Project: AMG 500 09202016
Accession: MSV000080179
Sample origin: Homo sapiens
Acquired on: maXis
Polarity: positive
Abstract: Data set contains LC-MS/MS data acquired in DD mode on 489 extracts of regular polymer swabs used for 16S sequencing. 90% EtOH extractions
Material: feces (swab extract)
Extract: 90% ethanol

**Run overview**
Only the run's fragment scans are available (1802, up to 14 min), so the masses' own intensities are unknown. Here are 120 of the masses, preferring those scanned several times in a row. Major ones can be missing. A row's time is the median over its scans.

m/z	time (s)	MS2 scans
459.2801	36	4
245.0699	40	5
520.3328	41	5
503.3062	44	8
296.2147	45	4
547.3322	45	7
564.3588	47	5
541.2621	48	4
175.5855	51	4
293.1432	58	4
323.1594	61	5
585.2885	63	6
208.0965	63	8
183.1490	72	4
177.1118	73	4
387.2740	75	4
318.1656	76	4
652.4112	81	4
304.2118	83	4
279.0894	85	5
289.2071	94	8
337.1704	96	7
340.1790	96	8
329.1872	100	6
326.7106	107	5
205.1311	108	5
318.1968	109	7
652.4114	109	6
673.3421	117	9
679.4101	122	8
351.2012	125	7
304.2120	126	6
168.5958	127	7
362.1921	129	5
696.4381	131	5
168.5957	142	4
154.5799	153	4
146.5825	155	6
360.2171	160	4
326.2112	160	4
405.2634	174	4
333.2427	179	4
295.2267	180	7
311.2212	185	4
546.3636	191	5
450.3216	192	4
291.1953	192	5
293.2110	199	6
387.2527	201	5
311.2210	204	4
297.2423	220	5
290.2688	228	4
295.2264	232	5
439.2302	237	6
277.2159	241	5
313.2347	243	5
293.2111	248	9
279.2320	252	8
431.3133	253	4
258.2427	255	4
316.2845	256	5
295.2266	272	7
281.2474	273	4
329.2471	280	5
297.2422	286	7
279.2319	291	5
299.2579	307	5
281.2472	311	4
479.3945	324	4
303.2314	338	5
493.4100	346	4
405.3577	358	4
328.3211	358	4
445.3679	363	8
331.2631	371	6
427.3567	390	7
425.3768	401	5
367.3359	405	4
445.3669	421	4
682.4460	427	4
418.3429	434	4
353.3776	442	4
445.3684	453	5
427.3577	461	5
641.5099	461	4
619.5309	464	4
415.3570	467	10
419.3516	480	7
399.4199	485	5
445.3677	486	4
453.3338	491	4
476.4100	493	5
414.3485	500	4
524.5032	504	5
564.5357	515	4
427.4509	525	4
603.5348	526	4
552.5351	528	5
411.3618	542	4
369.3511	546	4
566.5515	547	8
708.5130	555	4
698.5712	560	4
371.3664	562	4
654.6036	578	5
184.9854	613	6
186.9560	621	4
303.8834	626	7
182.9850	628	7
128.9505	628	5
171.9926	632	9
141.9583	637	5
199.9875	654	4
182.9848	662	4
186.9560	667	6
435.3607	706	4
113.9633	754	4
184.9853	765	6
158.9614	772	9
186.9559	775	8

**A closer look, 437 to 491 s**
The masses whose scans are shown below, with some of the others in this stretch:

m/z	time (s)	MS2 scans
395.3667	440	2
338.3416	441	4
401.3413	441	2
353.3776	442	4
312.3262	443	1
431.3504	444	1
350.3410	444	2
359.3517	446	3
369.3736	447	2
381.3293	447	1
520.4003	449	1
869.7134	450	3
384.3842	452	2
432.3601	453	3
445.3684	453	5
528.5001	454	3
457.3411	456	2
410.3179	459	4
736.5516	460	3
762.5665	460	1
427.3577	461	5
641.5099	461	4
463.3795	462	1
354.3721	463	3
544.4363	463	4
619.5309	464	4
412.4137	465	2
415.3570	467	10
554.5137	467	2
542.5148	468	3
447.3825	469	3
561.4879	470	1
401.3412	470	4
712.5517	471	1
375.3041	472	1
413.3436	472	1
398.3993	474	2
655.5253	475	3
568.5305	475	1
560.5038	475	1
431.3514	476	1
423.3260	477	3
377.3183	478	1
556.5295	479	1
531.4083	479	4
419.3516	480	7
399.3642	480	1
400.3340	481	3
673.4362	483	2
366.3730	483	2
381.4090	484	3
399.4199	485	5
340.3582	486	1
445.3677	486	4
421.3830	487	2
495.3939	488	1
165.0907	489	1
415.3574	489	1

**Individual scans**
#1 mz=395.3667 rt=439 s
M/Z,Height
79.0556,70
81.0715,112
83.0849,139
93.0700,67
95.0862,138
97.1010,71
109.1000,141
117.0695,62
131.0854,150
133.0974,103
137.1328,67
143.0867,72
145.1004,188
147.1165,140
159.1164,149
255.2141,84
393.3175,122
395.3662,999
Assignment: Best ion formula, uncertain: C29H47+.
Peak assignments: 83.0849 C6H11+; 93.0700 C7H9+; 95.0862 C7H11+; 97.1010 C7H13+; 109.1000 C8H13+; 117.0695 C9H9+; 131.0854 C10H11+; 137.1328 C10H17+; 145.1004 C11H13+; 147.1165 C11H15+; 159.1164 C12H15+; 395.3662 precursor

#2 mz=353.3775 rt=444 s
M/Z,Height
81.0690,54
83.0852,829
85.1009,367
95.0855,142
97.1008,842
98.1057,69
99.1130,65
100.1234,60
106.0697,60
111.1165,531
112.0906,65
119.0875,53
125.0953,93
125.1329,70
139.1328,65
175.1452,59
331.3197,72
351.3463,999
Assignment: Small ions: 111.1165 C8H15+, 97.1008 C7H13+, 95.0855 C7H11+, 85.1009 C6H13+, 83.0852 C6H11+.

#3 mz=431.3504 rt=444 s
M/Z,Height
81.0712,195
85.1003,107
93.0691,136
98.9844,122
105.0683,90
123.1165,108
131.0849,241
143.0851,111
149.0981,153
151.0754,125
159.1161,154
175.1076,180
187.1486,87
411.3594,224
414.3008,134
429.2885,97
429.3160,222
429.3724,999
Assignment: Ion formula C28H47O3+; adduct and structure open. A better scan would help confirm this. Some main peaks are unassigned, so the spectrum may be mixed.

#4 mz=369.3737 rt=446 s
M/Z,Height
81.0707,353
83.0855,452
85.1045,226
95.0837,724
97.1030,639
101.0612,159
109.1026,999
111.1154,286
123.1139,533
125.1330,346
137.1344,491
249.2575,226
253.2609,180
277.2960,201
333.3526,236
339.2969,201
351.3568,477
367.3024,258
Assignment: Neutral losses: 2 H2O to 333.3526. Small ions: 83.0855 C6H11+.

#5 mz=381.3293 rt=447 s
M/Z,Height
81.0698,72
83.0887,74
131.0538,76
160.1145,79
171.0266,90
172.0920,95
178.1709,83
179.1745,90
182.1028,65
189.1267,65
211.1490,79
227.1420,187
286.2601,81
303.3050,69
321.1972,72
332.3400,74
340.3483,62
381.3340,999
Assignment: Small ions: 81.0698 C6H9+.

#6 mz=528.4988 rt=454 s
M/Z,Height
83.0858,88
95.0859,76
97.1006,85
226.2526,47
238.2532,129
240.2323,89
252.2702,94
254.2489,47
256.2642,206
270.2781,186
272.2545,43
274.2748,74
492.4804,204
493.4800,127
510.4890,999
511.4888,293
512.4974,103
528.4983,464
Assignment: C32H66NO4+; most likely C32H65NO4 as [M+H]+. No structure assigned.
Peak assignments: 83.0858 C6H11+; 95.0859 C7H11+; 97.1006 C7H13+; 226.2526 C15H32N+; 238.2532 C16H32N+; 240.2323 C15H30NO+; 270.2781 C17H36NO+; 510.4890 C32H64NO3+ (H2O lost); 528.4983 precursor

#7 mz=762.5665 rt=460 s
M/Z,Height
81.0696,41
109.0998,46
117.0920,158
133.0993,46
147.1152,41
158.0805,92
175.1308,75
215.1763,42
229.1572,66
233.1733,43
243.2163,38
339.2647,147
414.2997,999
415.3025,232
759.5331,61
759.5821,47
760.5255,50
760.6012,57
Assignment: C48H76NO6+; most likely C48H75NO6 as [M+H]+. No structure assigned. Class: Steroids and steroid derivatives.
Peak assignments: 81.0696 C6H9+; 158.0805 C7H12NO3+; 233.1733 C12H25O4+; 414.2997 C26H40NO3+
Candidates for C48H75NO6 [M+H]+, with the chance of each: CCC=CCC=CCC=CCC=CCC=CCCCCCC(=O)OC1CCC2(C)C(CCC3C2CC(O)C2(C)C(C(C)CCC(=O)NCC(=O)O)CCC32)C1: 38%; not listed: 62%

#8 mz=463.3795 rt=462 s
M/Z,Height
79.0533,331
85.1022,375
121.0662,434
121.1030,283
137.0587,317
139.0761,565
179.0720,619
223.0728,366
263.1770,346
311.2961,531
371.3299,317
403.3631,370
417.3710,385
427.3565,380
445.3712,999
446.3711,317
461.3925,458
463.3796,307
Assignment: Unassigned.

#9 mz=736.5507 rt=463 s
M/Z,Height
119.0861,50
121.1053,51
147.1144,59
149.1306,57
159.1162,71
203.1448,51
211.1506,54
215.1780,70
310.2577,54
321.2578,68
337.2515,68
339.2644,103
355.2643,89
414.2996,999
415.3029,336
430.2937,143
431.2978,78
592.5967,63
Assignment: C46H74NO6+; most likely C46H73NO6 as [M+H]+. No structure assigned.
Peak assignments: 119.0861 C9H11+; 159.1162 C12H15+; 321.2578 C24H33+; 337.2515 C24H33O+; 414.2996 C26H40NO3+; 430.2937 C26H40NO4+
Candidates for C46H73NO6 [M+H]+, with the chance of each: CCC=CCC=CCC=CCC=CCCCCCCC(=O)OC1CCC2(C)C(CCC3C2CC(O)C2(C)C(C(C)CCC(=O)NCC(=O)O)CCC32)C1: 38%; not listed: 62%

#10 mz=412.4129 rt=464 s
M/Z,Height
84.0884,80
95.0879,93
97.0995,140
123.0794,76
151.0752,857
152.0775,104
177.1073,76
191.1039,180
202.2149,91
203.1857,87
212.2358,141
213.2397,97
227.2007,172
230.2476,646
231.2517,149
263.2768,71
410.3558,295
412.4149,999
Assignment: Best ion formula, uncertain: C26H54NO2+. A better scan would help confirm this.

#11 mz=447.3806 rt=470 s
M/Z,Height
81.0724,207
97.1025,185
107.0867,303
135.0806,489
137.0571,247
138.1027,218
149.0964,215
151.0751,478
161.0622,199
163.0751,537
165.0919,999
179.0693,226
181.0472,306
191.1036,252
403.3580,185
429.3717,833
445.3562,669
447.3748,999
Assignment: Small ions: 149.0964 C10H13O+, 138.1027 C7H12N3+, 135.0806 C9H11O+.

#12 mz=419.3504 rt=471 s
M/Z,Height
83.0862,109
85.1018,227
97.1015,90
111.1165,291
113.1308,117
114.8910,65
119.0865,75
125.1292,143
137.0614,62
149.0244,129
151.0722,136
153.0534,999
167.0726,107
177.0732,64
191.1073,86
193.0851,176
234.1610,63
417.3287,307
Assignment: C27H47O3+; most likely C27H46O3 as [M+H]+. No structure assigned. A better scan would help confirm this.
Peak assignments: 83.0862 C6H11+; 85.1018 C6H13+; 97.1015 C7H13+; 111.1165 C8H15+; 153.0534 C8H9O3+; 193.0851 C11H13O3+

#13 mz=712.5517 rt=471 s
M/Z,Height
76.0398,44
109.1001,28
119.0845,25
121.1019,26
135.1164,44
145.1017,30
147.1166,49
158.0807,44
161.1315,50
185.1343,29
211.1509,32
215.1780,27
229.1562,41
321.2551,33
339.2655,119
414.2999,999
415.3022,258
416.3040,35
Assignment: Best ion formula, uncertain: C44H74NO6+. A better scan would help confirm this.
Peak assignments: 76.0398 C2H6NO2+; 135.1164 C10H15+; 147.1166 C11H15+; 158.0807 C7H12NO3+; 161.1315 C12H17+; 414.2999 C26H40NO3+
Candidates for C44H73NO6 [M+H]+, with the chance of each: CCCCCC=CCC=CCCCCCCCC(=O)OC1CCC2(C)C(CCC3C2CC(O)C2(C)C(C(C)CCC(=O)NCC(=O)O)CCC32)C1: 27%; not listed: 73%

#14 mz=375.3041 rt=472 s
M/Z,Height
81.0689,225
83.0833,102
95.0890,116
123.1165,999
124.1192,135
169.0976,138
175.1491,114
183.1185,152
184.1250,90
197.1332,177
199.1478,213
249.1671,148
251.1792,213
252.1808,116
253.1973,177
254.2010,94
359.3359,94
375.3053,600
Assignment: Best ion formula, uncertain: C28H39+.
Peak assignments: 81.0689 C6H9+; 123.1165 C9H15+; 199.1478 C15H19+; 251.1792 C19H23+; 375.3053 precursor

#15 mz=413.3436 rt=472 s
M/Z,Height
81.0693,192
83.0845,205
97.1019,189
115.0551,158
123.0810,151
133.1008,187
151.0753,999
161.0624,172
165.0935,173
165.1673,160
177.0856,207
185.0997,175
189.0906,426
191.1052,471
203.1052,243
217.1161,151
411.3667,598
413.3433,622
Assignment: Small ions: 151.0753 C9H11O2+, 133.1008 C10H13+, 81.0693 C6H9+.

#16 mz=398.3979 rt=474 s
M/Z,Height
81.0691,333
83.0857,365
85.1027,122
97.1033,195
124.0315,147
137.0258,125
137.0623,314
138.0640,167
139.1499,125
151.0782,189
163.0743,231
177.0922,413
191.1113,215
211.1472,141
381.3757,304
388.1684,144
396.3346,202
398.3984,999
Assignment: Best ion formula, uncertain: C25H52NO2+. A better scan would help confirm this.

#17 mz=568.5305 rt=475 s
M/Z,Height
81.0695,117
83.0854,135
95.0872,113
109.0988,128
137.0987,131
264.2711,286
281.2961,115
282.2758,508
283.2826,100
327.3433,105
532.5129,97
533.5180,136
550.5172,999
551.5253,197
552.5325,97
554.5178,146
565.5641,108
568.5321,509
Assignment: C35H70NO4+; most likely C35H69NO4 as [M+H]+. No structure assigned.

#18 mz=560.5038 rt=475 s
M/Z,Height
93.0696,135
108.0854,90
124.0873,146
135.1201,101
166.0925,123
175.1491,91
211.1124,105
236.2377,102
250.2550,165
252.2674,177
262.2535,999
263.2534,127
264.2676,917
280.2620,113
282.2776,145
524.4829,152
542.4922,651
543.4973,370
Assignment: Ion formula C36H66NO3+; adduct and structure open. A better scan would help confirm this.
Peak assignments: 93.0696 C7H9+; 236.2377 C16H30N+; 252.2674 C17H34N+; 264.2676 C18H34N+; 280.2620 C18H34NO+; 524.4829 C36H62NO+ (2 H2O lost); 542.4922 C36H64NO2+ (H2O lost)

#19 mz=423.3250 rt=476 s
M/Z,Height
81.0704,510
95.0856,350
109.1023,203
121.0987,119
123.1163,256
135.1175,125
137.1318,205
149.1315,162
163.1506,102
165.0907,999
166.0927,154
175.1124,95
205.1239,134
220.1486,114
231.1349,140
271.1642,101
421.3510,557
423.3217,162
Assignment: Ion formula C29H43O2+; adduct and structure open. A better scan would help confirm this.
Peak assignments: 81.0704 C6H9+; 95.0856 C7H11+; 123.1163 C9H15+; 135.1175 C10H15+; 137.1318 C10H17+; 149.1315 C11H17+; 165.0907 C10H13O2+; 175.1124 C12H15O+; 423.3217 precursor

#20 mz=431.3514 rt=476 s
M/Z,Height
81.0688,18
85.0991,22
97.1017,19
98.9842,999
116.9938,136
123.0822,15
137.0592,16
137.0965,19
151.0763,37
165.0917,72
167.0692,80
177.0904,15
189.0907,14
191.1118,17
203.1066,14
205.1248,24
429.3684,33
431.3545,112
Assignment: Best ion formula, uncertain: C28H47O3+. A better scan would help confirm this. Some main peaks are unassigned, so the spectrum may be mixed.

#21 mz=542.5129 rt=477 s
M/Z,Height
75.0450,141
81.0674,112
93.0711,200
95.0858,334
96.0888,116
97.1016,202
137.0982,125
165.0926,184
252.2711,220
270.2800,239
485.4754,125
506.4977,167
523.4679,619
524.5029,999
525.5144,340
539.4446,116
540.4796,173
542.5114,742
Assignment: Tentatively the lipid Cer 33:0;O3 (C33H67NO4, [M+H]+).

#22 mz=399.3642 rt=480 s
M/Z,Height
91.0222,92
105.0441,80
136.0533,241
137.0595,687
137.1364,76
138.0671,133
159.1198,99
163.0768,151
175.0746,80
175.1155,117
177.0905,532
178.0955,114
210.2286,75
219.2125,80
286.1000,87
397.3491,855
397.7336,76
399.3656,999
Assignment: Small ions: 105.0441 C6H5N2+.

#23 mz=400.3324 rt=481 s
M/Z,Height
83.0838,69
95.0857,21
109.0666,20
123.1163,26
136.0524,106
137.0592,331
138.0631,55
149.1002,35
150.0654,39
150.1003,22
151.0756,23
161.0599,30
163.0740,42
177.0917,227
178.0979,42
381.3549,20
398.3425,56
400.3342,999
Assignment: Small ions: 151.0756 C9H11O2+, 150.0654 C7H8N3O+, 123.1163 C9H15+, 95.0857 C7H11+.

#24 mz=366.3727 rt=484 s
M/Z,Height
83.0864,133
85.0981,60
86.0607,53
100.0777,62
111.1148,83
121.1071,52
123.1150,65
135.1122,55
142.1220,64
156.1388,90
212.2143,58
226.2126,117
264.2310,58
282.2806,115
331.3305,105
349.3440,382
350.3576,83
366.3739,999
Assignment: Ion formula C24H48NO+; adduct and structure open.

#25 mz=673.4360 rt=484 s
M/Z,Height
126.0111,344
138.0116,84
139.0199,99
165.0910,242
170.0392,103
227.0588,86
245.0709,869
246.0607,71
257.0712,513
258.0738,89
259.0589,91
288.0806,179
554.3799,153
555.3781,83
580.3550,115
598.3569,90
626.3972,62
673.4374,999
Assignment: Small ions: 165.0910 C10H13O2+.

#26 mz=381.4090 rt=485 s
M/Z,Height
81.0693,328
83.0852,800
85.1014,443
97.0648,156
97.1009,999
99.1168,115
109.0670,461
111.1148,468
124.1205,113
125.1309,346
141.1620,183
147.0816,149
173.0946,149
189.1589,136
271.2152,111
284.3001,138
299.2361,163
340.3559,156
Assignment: Best ion formula, uncertain: C26H53O+. A better scan would help confirm this.

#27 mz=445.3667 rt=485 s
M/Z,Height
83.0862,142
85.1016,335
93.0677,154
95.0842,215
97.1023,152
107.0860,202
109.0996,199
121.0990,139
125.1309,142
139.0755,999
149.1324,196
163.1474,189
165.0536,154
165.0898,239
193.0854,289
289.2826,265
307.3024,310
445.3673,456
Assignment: Ion formula C29H49O3+; adduct and structure open. A better scan would help confirm this.
Peak assignments: 83.0862 C6H11+; 85.1016 C6H13+; 107.0860 C8H11+; 139.0755 C8H11O2+; 149.1324 C11H17+; 163.1474 C12H19+; 165.0536 C9H9O3+; 165.0898 C10H13O2+; 193.0854 C11H13O3+; 445.3673 precursor
Candidates for C29H48O3 [M+H]+, with the chance of each: CC(=CCC1=C(C)C(=O)C2(C)OC2(C)C1=O)CCCC(C)CCCC(C)CCCC(C)C: 7%; Cc1c(C)c2c(c(C=O)c1O)CCC(C)(CCCC(C)CCCC(C)CCCC(C)C)O2: 3%; not listed: 90%

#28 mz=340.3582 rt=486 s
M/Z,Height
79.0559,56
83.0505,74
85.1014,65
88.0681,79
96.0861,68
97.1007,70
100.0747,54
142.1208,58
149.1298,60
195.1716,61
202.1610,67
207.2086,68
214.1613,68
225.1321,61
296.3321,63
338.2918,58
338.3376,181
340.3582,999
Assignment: Best ion formula, uncertain: C22H46NO+. A better scan would help confirm this.

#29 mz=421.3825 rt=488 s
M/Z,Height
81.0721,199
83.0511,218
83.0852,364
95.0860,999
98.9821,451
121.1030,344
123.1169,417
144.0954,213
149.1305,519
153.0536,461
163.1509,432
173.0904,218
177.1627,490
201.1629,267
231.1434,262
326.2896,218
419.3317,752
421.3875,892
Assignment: Small ions: 123.1169 C9H15+, 83.0852 C6H11+.

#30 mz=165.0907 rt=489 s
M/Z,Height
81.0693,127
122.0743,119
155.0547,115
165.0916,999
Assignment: C10H13O2+; most likely C10H12O2 as [M+H]+. No structure assigned.

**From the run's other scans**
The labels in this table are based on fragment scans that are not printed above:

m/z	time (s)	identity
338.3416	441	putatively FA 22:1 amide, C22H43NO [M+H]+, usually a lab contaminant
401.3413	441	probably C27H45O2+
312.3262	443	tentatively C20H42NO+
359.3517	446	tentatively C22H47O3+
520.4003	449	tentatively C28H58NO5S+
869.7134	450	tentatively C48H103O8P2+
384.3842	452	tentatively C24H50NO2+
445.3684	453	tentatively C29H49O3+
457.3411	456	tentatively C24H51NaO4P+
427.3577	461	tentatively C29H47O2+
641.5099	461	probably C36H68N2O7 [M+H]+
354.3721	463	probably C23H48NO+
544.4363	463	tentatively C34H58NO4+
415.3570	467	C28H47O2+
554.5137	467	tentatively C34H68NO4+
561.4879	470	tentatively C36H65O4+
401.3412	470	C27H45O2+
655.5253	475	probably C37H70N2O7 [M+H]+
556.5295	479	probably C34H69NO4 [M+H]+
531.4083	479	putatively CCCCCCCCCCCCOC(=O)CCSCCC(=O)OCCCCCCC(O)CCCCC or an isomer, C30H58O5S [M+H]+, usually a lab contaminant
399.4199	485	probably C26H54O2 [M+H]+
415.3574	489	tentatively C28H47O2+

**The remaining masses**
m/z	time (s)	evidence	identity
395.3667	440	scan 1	tentatively C29H47+
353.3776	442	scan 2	unassigned
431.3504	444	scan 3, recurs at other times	probably C28H47O3+ (the spectrum may be mixed) (perhaps background, or a peak's tail)
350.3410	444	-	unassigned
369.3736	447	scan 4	unassigned
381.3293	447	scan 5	unassigned
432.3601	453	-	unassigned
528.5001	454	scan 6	probably C32H65NO4 [M+H]+
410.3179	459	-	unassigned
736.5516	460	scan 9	probably C46H73NO6 [M+H]+
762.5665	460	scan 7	probably C48H75NO6 [M+H]+
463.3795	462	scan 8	unassigned
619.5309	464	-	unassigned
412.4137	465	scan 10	tentatively C26H54NO2+
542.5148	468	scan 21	tentatively Cer 33:0;O3, C33H67NO4 [M+H]+
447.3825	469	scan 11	unassigned
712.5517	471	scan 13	tentatively C44H74NO6+
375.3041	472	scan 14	tentatively C28H39+
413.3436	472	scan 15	unassigned
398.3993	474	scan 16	tentatively C25H52NO2+
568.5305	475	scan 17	probably C35H69NO4 [M+H]+
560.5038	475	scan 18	probably C36H66NO3+
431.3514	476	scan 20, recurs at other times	tentatively C28H47O3+ (the spectrum may be mixed) (perhaps background, or a peak's tail)
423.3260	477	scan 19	probably C29H43O2+
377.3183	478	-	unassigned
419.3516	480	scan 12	probably C27H46O3 [M+H]+
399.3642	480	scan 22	unassigned
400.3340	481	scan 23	unassigned
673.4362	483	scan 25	unassigned
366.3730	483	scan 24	probably C24H48NO+
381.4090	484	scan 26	tentatively C26H53O+
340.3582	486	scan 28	tentatively C22H46NO+
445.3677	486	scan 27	probably C29H49O3+
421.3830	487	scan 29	unassigned
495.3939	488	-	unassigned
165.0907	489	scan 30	probably C10H12O2 [M+H]+